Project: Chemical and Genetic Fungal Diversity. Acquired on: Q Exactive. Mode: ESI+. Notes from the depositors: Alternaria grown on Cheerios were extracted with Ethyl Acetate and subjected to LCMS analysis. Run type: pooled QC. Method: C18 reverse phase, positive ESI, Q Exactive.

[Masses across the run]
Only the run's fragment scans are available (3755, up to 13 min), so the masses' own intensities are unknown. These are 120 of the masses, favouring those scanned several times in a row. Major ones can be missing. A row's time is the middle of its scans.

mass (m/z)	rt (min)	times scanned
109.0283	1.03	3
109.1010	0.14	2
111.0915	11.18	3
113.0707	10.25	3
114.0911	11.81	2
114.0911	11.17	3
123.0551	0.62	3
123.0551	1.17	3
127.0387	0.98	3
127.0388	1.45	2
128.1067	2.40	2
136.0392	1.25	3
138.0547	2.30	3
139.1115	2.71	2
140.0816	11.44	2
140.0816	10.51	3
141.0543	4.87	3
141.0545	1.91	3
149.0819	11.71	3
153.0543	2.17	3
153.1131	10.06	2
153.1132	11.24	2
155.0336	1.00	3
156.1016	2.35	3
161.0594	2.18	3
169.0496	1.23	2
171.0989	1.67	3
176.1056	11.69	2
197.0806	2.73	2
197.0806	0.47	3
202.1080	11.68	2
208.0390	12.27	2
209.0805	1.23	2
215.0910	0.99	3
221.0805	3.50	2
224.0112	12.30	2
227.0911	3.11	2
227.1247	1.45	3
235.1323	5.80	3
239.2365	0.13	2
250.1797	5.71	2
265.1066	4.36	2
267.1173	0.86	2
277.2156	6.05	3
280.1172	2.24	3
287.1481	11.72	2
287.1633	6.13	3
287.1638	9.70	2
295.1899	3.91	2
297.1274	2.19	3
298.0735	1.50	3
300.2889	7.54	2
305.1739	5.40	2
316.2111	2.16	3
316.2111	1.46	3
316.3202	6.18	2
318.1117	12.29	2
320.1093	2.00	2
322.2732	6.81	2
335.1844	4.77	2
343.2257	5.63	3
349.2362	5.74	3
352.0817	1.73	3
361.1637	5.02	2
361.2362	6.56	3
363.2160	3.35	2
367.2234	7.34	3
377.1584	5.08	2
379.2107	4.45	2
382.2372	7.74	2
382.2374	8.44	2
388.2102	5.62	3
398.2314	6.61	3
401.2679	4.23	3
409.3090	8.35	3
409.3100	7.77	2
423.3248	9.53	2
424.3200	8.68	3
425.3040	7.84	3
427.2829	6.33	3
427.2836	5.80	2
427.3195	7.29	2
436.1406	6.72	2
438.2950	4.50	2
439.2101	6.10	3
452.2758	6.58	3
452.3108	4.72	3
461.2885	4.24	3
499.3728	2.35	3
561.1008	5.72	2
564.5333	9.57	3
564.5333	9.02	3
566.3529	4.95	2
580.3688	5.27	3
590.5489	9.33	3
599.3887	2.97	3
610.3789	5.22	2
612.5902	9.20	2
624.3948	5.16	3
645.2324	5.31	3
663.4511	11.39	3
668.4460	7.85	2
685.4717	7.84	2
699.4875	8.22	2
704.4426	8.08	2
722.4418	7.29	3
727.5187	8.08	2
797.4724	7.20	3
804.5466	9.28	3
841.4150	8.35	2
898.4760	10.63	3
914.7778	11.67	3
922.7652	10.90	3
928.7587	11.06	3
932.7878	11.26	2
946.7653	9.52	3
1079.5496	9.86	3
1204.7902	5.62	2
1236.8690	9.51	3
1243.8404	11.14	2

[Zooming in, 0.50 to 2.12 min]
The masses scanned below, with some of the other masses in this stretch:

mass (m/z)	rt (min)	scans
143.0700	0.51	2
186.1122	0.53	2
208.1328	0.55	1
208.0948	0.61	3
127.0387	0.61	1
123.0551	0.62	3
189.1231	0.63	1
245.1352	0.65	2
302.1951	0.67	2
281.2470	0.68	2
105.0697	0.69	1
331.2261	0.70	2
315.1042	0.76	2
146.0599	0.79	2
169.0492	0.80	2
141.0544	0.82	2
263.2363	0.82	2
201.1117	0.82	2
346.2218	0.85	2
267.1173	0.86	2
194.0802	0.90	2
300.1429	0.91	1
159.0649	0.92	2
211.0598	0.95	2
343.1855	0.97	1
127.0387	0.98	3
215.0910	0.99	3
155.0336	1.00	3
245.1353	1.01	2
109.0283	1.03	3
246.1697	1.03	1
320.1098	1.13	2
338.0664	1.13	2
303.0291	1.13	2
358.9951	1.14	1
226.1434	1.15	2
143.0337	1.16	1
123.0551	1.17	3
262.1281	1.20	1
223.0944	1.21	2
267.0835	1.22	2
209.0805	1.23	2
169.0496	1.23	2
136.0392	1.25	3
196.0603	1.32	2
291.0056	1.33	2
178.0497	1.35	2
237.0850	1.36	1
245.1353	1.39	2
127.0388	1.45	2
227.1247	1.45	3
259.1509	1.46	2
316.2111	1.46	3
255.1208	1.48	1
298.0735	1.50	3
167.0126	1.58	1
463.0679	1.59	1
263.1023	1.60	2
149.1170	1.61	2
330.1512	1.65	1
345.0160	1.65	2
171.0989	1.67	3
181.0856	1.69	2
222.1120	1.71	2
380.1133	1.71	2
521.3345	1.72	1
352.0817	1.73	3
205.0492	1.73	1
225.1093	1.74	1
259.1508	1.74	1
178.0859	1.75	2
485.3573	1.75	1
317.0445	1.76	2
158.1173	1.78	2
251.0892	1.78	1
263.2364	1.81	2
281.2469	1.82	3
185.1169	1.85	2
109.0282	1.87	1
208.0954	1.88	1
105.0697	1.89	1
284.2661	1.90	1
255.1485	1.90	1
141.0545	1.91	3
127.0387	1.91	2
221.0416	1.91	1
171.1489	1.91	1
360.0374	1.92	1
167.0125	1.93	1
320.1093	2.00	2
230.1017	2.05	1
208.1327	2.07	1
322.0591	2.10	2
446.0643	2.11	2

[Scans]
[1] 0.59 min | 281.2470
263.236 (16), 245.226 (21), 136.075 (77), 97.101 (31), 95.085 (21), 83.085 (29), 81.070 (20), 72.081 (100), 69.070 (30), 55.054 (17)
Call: Neutral losses: H2O to 263.236, 2 H2O to 245.226. Low-mass fragments fit 97.101 C7H13+, 95.085 C7H11+, 83.085 C6H11+, 81.070 C6H9+, 72.081 C4H10N+, 69.070 C5H9+, 55.054 C4H7+.

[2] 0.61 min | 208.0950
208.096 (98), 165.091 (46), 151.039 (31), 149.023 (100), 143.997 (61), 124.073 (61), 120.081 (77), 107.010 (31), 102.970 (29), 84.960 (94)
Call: Neutral losses: HNCO to 165.091. Low-mass fragments fit 120.081 C8H10N+. Commonly read as 120.081 (phenylalanine immonium), though other structures fit.

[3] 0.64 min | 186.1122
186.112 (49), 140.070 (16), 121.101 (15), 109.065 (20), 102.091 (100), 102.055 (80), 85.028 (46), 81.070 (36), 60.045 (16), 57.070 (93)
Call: Likely formula C9H15NO3 ([M+H]+, ion C9H16NO3+).
Candidates for C9H15NO3 [M+H]+, with the chance of each:
CC(=O)CC(=O)NC(=O)CC(C)C (in silico) 0.07
2-methyl-N-(3-oxobutanoyl)butanamide, CCC(C)C(=O)NC(=O)CC(C)=O 0.06
N-(3-oxobutanoyl)pentanamide, CCCCC(=O)NC(=O)CC(C)=O 0.04
not listed 0.83
Assigned peaks:
186.112: C9H16NO3+ (precursor)
140.070: C7H10NO2+ (loss of C2H6O)
109.065: C7H9O+ (loss of C2H7NO2)
102.091: C5H12NO+ (loss of C4H4O2)
102.055: C4H8NO2+ (loss of C5H8O)
85.028: C4H5O2+
81.070: C6H9+
60.045: C2H6NO+
57.070: C4H9+

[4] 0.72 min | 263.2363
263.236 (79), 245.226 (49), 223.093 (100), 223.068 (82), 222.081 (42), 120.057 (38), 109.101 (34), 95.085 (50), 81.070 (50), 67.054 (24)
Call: Composition C18H31O+; not identified further.
Assigned peaks:
263.236: C18H31O+ (precursor)
245.226: C18H29+ (loss of H2O)
109.101: C8H13+
95.085: C7H11+
81.070: C6H9+
67.054: C5H7+

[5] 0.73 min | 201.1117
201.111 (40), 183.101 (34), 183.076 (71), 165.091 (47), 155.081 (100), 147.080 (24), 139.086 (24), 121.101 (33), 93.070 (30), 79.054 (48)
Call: Likely formula C10H16O4 ([M+H]+, ion C10H17O4+).
Assigned peaks:
201.111: C10H17O4+ (precursor)
183.101: C10H15O3+ (loss of H2O)
165.091: C10H13O2+ (loss of 2 H2O)
147.080: C10H11O+ (loss of 3 H2O)
121.101: C9H13+ (loss of CH4O4)
93.070: C7H9+
79.054: C6H7+

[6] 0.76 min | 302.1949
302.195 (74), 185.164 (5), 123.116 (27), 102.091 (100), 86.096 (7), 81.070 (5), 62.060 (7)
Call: Tentatively CC1(C)CC(OC(=O)CCC(=O)O)CC(C)(C)N1CCO (C15H27NO5, [M+H]+).
Candidates for C15H27NO5 [M+H]+, with the chance of each:
CC1(C)CC(OC(=O)CCC(=O)O)CC(C)(C)N1CCO 0.64
CC1(C)CC(O)CC(C)(C)N1CCOC(=O)CCC(=O)O 0.05
CCON1C(C)(C)CC(OC(=O)CCC(=O)O)CC1(C)C 0.04
CC(O)N1C(C)(C)CC(OC(=O)CCC(=O)O)CC1(C)C 0.03
not listed 0.24
Assigned peaks:
302.195: C15H28NO5+ (precursor)
123.116: C9H15+
102.091: C5H12NO+
86.096: C5H12N+
81.070: C6H9+
62.060: C2H8NO+

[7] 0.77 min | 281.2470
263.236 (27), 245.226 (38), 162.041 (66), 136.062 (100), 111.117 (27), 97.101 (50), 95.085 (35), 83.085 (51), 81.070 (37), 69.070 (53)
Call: Composition C18H33O2+; not identified further.
Assigned peaks:
263.236: C18H31O+ (loss of H2O)
245.226: C18H29+ (loss of 2 H2O)
111.117: C8H15+
97.101: C7H13+
95.085: C7H11+
83.085: C6H11+
81.070: C6H9+
69.070: C5H9+

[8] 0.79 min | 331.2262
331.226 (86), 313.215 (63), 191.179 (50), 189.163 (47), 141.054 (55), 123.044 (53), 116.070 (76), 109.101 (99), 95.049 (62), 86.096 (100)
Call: Neutral losses: H2O to 313.215. Low-mass fragments fit 141.054 C7H9O3+, 123.044 C7H7O2+, 116.070 C5H10NO2+, 109.101 C8H13+, 95.049 C6H7O+, 86.096 C5H12N+. Commonly read as 86.096 (leucine or isoleucine immonium), though other structures fit.

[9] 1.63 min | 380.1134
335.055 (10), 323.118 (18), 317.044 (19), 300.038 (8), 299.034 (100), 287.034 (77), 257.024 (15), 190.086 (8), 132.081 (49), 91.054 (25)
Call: Low-mass fragments fit 132.081 C9H10N+, 91.054 C7H7+. Commonly read as 91.054 (benzyl or tropylium), though other structures fit.

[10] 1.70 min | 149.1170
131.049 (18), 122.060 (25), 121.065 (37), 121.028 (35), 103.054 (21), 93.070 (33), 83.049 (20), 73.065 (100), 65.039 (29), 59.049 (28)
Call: Likely formula C7H16O3 ([M+H]+, ion C7H17O3+).

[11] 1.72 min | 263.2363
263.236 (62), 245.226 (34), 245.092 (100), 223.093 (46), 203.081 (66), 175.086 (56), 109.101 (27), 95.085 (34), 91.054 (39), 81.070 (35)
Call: Neutral losses: H2O to 245.226. Low-mass fragments fit 109.101 C8H13+, 95.085 C7H11+, 91.054 C7H7+, 81.070 C6H9+. Commonly read as 91.054 (benzyl or tropylium), though other structures fit.

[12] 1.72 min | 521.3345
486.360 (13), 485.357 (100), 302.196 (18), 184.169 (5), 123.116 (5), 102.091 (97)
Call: Neutral losses: HCl to 485.357. Low-mass fragments fit 123.116 C9H15+, 102.091 C5H12NO+.

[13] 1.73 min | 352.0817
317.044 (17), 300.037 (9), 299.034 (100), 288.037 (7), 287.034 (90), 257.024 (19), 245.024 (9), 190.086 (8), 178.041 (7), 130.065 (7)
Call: Tentatively CC(=O)Nc1ccc(C(O)C(CO)NC(=O)C(Cl)Cl)cc1 (C13H16Cl2N2O4, [M+NH4]+). Class: Benzene and substituted derivatives.
Candidates for C13H16Cl2N2O4 [M+NH4]+, with the chance of each:
CC(=O)Nc1ccc(C(O)C(CO)NC(=O)C(Cl)Cl)cc1 0.67
CC(=O)Nc1cccc(C(O)C(CO)NC(=O)C(Cl)Cl)c1 (in silico) 0.03
not listed 0.30
Assigned peaks:
317.044: C13H15Cl2N2O3+ (loss of H2O + NH3)
299.034: C13H13Cl2N2O2+ (loss of 2 H2O + NH3)
287.034: C12H13Cl2N2O2+
257.024: C11H11Cl2N2O+
245.024: C10H11Cl2N2O+
190.086: C11H12NO2+
178.041: C10H9ClN+
130.065: C9H8N+

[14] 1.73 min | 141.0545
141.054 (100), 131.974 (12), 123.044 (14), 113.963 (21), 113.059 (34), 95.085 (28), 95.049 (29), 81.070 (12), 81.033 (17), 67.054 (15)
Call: Ion formula probably C7H9O3+.
Assigned peaks:
141.054: C7H9O3+ (precursor)
123.044: C7H7O2+ (loss of H2O)
113.059: C6H9O2+ (loss of CO)
95.049: C6H7O+ (loss of CH2O2)
81.033: C5H5O+ (loss of C2H4O2)
67.054: C5H7+ (loss of C2H2O3)

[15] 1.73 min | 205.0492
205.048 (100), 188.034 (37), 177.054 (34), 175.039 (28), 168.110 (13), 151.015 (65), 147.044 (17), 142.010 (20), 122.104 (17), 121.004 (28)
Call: Likely calcium adduct ion: CaC5H13N2O4+.

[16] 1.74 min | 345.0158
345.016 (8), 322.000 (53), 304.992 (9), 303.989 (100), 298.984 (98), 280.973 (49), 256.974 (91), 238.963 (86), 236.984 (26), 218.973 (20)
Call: Reads as inorganic or metal-containing ion.

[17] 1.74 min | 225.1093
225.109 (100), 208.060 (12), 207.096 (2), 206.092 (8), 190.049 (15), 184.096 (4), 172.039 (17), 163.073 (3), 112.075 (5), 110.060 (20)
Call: Ion formula probably C10H18NaO4+. This scan alone may not settle the call.

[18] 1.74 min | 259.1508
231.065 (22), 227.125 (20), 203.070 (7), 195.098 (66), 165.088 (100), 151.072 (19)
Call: Likely formula C9H18N6O3 ([M+H]+, ion C9H19N6O3+). This scan alone may not settle the call.
Candidates for C9H18N6O3 [M+H]+, with the chance of each:
COCNc1nc(NCOC)nc(NCOC)n1 0.27
COCNc1nc(N)nc(N(COC)COC)n1 0.07
4-N,5-N,6-N-tris(methoxymethyl)triazine-4,5,6-triamine, COCNc1nnnc(NCOC)c1NCOC 0.05
not listed 0.61
Assigned peaks:
227.125: C8H15N6O2+ (loss of CH4O)
195.098: C7H11N6O+
165.088: C6H9N6+

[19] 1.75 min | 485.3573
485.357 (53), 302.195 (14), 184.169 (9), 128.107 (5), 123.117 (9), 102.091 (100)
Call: Likely CC1(C)CC(OC(=O)CCC(=O)OC2CC(C)(C)N(CCO)C(C)(C)C2)CC(C)(C)N1CCO (C26H48N2O6, [M+H]+). Class: Piperidines.
Candidates for C26H48N2O6 [M+H]+, with the chance of each:
CC1(C)CC(OC(=O)CCC(=O)OC2CC(C)(C)N(CCO)C(C)(C)C2)CC(C)(C)N1CCO 0.72
CCON1C(C)(C)CC(OC(=O)CCC(=O)OC2CC(C)(C)N(OCC)C(C)(C)C2)CC1(C)C 0.04
not listed 0.24
Assigned peaks:
485.357: C26H49N2O6+ (precursor)
302.195: C15H28NO5+ from *OC(=O)CCC(=O)OC1CC(C)(C)N(CCO)C(C)(C)C1
184.169: C11H22NO+ from *C1CC(C)(C)N(CCO)C(C)(C)C1
128.107: C7H14NO+
123.117: C9H15+
102.091: C5H12NO+

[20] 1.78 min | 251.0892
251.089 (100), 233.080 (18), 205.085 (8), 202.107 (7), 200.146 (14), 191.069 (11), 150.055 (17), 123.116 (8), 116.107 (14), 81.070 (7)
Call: Ion formula probably C11H16NaO5+. Another ion of the same compound would help confirm this.

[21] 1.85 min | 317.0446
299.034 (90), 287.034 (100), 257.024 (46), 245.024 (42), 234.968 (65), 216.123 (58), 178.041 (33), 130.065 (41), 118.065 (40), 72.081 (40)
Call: Comes out with scan 13, and together they fit one molecule, C13H16Cl2N2O4, as [M+NH4]+ there and [M+H-H2O]+ here. That would make the ion C13H15Cl2N2O3+.
Assigned peaks:
299.034: C13H13Cl2N2O2+ (loss of H2O)
287.034: C12H13Cl2N2O2+ (loss of CH2O)
257.024: C11H11Cl2N2O+ (loss of C2H4O2)
245.024: C10H11Cl2N2O+ (loss of C3H4O2)
178.041: C10H9ClN+
130.065: C9H8N+
118.065: C8H8N+
72.081: C4H10N+

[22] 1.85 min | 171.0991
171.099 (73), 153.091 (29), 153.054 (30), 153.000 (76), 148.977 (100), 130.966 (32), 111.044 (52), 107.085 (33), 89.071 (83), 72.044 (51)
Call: Comes out with scan 10, and the two masses fit one molecule, C7H16O3, as [M+H]+ there and [M+Na]+ here. Without that clue: Ion formula probably C12H12N+. What was isolated is the M+1 isotope of that ion.

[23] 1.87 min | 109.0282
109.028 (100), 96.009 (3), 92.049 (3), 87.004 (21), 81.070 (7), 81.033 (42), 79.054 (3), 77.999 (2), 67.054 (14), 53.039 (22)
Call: Tentatively 5-Hydroxymethyl-2-furancarboxaldehyde, O=Cc1ccc(CO)o1 (C6H6O3, [M+H-H2O]+).
Candidates, with the chance of each:
5-Hydroxymethyl-2-furancarboxaldehyde, O=Cc1ccc(CO)o1 as [M+H-H2O]+ 0.55
1,4-benzoquinone, O=C1C=CC(=O)C=C1 as [M+H]+ 0.04
not listed 0.41
Assigned peaks:
109.028: C6H5O2+ (precursor)
81.033: C5H5O+ (loss of CO)
53.039: C4H5+ (loss of C2O2)

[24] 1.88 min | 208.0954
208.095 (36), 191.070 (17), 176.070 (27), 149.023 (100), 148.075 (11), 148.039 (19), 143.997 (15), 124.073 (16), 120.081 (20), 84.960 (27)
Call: Ion formula probably C11H14NO3+. This scan alone may not settle the call.
Assigned peaks:
208.095: C11H14NO3+ (precursor)
191.070: C11H11O3+ (loss of NH3)
176.070: C10H10NO2+ (loss of CH4O)
149.023: C8H5O3+ (loss of C3H9N)
148.075: C9H10NO+ (loss of C2H4O2)
148.039: C8H6NO2+ (loss of C3H8O)
120.081: C8H10N+ (loss of C3H4O3)

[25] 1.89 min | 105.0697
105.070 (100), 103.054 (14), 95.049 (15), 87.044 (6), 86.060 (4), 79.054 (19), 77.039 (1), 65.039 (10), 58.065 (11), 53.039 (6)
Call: Composition C8H9+; not identified further.

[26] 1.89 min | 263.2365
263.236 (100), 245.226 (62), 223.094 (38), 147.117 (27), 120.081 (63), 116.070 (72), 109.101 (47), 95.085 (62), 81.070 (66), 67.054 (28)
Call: Neutral losses: H2O to 245.226. Low-mass fragments fit 147.117 C11H15+, 109.101 C8H13+, 95.085 C7H11+, 81.070 C6H9+, 67.054 C5H7+.

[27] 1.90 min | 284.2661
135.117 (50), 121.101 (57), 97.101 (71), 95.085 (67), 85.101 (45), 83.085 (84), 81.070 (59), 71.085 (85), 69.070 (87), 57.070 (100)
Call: Low-mass fragments fit 83.085 C6H11+, 81.070 C6H9+, 71.085 C5H11+, 69.070 C5H9+, 57.070 C4H9+.

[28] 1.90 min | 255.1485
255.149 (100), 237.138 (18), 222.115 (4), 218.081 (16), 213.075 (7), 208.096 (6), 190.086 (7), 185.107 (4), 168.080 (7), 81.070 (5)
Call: Likely formula C16H18N2O ([M+H]+, ion C16H19N2O+).
Candidates for C16H18N2O [M+H]+, with the chance of each:
Epoxyagroclavine, CN1CC2(C)OC2C2c3cccc4[nH]cc(c34)CC21 0.13
Setoclavine, CN1CC(C)(O)C=C2c3cccc4[nH]cc(c34)CC21 0.03
not listed 0.84
Assigned peaks:
255.149: C16H19N2O+ (precursor)
237.138: C16H17N2+ (loss of H2O)
222.115: C15H14N2+•
185.107: C12H13N2+ (loss of C4H6O)
168.080: C12H10N+ (loss of C4H9NO)
81.070: C6H9+

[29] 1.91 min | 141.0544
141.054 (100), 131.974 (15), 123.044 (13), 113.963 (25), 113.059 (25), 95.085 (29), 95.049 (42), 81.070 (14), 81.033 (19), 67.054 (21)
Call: Ion formula probably C7H9O3+.
Assigned peaks:
141.054: C7H9O3+ (precursor)
123.044: C7H7O2+ (loss of H2O)
113.059: C6H9O2+ (loss of CO)
95.049: C6H7O+ (loss of CH2O2)
81.033: C5H5O+ (loss of C2H4O2)
67.054: C5H7+ (loss of C2H2O3)

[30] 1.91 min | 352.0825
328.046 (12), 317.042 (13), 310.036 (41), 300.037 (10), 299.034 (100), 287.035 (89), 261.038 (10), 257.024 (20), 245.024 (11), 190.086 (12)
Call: Likely formula C13H16Cl2N2O4 ([M+NH4]+, ion C13H20Cl2N3O4+).
Candidates for C13H16Cl2N2O4 [M+NH4]+, with the chance of each:
CC(=O)Nc1ccc(C(O)C(CO)NC(=O)C(Cl)Cl)cc1 0.43
not listed 0.57
Assigned peaks:
299.034: C13H13Cl2N2O2+ (loss of 2 H2O + NH3)
287.035: C12H13Cl2N2O2+
257.024: C11H11Cl2N2O+
245.024: C10H11Cl2N2O+
190.086: C11H12NO2+

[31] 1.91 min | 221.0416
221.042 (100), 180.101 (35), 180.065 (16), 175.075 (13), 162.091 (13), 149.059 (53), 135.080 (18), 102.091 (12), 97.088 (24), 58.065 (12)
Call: Ion formula probably C9H10NaO5+. This scan alone may not settle the call.

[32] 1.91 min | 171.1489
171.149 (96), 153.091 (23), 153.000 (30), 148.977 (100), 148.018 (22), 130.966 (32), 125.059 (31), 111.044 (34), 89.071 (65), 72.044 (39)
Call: Ion formula probably C9H19N2O+.

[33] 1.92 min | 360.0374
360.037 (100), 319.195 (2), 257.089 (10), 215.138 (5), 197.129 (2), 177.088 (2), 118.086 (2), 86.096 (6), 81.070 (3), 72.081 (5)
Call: Low-mass fragments fit 118.086 C5H12NO2+, 86.096 C5H12N+, 81.070 C6H9+, 72.081 C4H10N+. Commonly read as 86.096 (leucine or isoleucine immonium), though other structures fit.

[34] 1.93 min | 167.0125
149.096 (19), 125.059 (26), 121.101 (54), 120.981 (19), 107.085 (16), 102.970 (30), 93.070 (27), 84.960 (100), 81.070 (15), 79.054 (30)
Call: Likely calcium adduct ion: CaC5H7N2O2+. This scan alone may not settle the call.

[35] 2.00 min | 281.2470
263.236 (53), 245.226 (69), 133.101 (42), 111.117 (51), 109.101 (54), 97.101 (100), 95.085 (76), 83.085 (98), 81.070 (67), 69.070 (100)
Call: Composition C18H33O2+; not identified further. Class: Fatty Acyls.
Assigned peaks:
263.236: C18H31O+ (loss of H2O)
245.226: C18H29+ (loss of 2 H2O)
133.101: C10H13+
111.117: C8H15+
109.101: C8H13+
97.101: C7H13+
95.085: C7H11+
83.085: C6H11+
81.070: C6H9+
69.070: C5H9+

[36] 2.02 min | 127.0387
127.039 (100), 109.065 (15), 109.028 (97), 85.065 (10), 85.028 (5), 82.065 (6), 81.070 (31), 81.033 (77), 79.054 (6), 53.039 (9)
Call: Comes out with scan 23, and the two masses fit one molecule, C6H6O3, as [M+H-H2O]+ there and [M+H]+ here. That would make the ion C6H7O3+.
Assigned peaks:
127.039: C6H7O3+ (precursor)
109.028: C6H5O2+ (loss of H2O)
85.028: C4H5O2+ (loss of C2H2O)
81.033: C5H5O+ (loss of CH2O2)
53.039: C4H5+ (loss of C2H2O3)

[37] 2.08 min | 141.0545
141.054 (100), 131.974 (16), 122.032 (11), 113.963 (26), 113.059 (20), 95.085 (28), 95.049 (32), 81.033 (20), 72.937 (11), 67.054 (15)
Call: Ion formula probably C7H9O3+.
Assigned peaks:
141.054: C7H9O3+ (precursor)
113.059: C6H9O2+ (loss of CO)
95.049: C6H7O+ (loss of CH2O2)
81.033: C5H5O+ (loss of C2H4O2)
67.054: C5H7+ (loss of C2H2O3)

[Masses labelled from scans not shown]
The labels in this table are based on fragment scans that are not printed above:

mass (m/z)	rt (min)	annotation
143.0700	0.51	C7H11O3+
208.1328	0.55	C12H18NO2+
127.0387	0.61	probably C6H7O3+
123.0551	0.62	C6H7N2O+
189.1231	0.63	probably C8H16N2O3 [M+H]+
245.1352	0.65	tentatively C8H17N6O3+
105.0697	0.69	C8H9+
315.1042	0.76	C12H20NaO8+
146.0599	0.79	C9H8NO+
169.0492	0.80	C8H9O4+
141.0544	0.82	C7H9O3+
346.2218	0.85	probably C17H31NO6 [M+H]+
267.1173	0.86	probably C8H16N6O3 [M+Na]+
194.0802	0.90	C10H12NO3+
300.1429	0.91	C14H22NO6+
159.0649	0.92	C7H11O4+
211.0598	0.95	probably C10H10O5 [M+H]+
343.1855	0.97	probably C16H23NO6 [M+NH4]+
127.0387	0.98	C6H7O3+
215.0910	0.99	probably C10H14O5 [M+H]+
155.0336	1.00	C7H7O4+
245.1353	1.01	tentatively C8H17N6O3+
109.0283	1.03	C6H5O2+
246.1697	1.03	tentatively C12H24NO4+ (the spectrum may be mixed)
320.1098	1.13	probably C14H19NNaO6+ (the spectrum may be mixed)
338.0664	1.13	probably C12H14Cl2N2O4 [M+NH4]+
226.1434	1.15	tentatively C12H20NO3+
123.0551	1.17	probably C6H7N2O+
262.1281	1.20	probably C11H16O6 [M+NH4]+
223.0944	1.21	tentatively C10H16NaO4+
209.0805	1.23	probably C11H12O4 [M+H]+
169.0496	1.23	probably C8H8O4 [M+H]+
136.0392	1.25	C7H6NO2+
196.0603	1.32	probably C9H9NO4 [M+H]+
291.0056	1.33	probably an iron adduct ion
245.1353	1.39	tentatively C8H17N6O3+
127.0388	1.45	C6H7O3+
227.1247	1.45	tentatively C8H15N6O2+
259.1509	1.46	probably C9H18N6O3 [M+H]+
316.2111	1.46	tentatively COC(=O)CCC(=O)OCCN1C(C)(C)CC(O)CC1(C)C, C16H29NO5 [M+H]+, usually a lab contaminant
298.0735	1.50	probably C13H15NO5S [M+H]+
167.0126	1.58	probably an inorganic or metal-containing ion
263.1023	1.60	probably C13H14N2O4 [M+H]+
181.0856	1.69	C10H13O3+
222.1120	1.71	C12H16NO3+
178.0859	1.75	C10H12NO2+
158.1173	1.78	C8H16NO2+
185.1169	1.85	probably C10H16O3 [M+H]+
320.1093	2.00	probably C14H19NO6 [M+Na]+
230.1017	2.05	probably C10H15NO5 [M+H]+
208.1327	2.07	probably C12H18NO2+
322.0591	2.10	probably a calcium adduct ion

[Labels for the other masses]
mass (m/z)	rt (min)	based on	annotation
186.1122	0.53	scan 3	probably C9H15NO3 [M+H]+
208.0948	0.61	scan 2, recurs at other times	unassigned (perhaps background, or a peak's tail)
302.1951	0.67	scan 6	tentatively CC1(C)CC(OC(=O)CCC(=O)O)CC(C)(C)N1CCO, C15H27NO5 [M+H]+, usually a lab contaminant
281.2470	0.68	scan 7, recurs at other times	C18H33O2+ (perhaps background, or a peak's tail)
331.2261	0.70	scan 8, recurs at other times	unassigned (perhaps background, or a peak's tail)
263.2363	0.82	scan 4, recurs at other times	C18H31O+ (perhaps background, or a peak's tail)
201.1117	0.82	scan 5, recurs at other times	probably C10H16O4 [M+H]+ (perhaps background, or a peak's tail)
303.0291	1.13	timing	probably [M+H-H2O]+ of the molecule that gives 338.0664 (C12H14Cl2N2O4)
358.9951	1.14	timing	probably [M+K]+ of the molecule that gives 338.0664 (C12H14Cl2N2O4)
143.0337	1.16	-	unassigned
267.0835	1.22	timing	probably [M+Na]+ of the molecule that gives 262.1281 (C11H16O6)
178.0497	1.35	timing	probably [M+H-H2O]+ of the molecule that gives 196.0603 (C9H9NO4)
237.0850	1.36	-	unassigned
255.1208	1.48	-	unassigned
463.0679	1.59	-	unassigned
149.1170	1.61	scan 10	probably C7H16O3 [M+H]+
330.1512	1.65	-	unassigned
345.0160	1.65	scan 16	probably an inorganic or metal-containing ion
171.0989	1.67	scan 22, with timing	probably [M+Na]+ of the molecule that gives 149.1170 (C7H16O3)
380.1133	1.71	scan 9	unassigned
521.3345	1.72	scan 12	unassigned
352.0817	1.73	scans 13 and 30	tentatively CC(=O)Nc1ccc(C(O)C(CO)NC(=O)C(Cl)Cl)cc1, C13H16Cl2N2O4 [M+NH4]+
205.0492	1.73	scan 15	probably a calcium adduct ion
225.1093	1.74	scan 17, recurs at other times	tentatively C10H18NaO4+ (perhaps background, or a peak's tail)
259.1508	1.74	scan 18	probably C9H18N6O3 [M+H]+
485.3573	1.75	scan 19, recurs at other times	likely CC1(C)CC(OC(=O)CCC(=O)OC2CC(C)(C)N(CCO)C(C)(C)C2)CC(C)(C)N1CCO, C26H48N2O6 [M+H]+, usually a lab contaminant (perhaps background, or a peak's tail)
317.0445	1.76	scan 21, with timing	probably [M+H-H2O]+ of the molecule that gives 352.0817 (tentatively CC(=O)Nc1ccc(C(O)C(CO)NC(=O)C(Cl)Cl)cc1)
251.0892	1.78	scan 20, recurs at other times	tentatively C11H16NaO5+ (perhaps background, or a peak's tail)
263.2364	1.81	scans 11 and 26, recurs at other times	unassigned (perhaps background, or a peak's tail)
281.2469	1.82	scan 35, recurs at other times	C18H33O2+ (perhaps background, or a peak's tail)
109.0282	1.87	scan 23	tentatively 5-Hydroxymethyl-2-furancarboxaldehyde, C6H6O3 [M+H-H2O]+
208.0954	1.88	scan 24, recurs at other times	tentatively C11H14NO3+ (perhaps background, or a peak's tail)
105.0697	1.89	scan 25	probably C8H9+
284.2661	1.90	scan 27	unassigned
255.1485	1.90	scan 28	probably C16H18N2O [M+H]+
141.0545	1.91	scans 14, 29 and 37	tentatively C7H9O3+
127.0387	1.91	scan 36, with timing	probably [M+H]+ of the molecule that gives 109.0282 (tentatively 5-Hydroxymethyl-2-furancarboxaldehyde)
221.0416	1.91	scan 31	tentatively C9H10NaO5+
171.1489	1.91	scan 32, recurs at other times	tentatively C9H19N2O+ (perhaps background, or a peak's tail)
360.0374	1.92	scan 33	unassigned
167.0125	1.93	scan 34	probably a calcium adduct ion
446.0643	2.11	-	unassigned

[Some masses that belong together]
- At 1.13 min, 3 masses probably come from one molecule, C12H14Cl2N2O4: 338.0664 [M+NH4]+, 358.9951 [M+K]+ and 303.0291 [M+H-H2O]+.
- At 1.20 min, 2 masses probably come from one molecule, C11H16O6: 262.1281 [M+NH4]+ and 267.0835 [M+Na]+.
- At 1.32 min, 2 masses probably come from one molecule, C9H9NO4: 196.0603 [M+H]+ and 178.0497 [M+H-H2O]+.
- At 1.61 min, 2 masses probably come from one molecule, C7H16O3: 149.1170 [M+H]+ and 171.0989 [M+Na]+.
- At 1.73 min, 2 masses probably come from one molecule, tentatively CC(=O)Nc1ccc(C(O)C(CO)NC(=O)C(Cl)Cl)cc1 (C13H16Cl2N2O4): 352.0817 [M+NH4]+ and 317.0445 [M+H-H2O]+.
- At 1.87 min, 2 masses probably come from one molecule, tentatively 5-Hydroxymethyl-2-furancarboxaldehyde (C6H6O3): 109.0282 [M+H-H2O]+ and 127.0387 [M+H]+.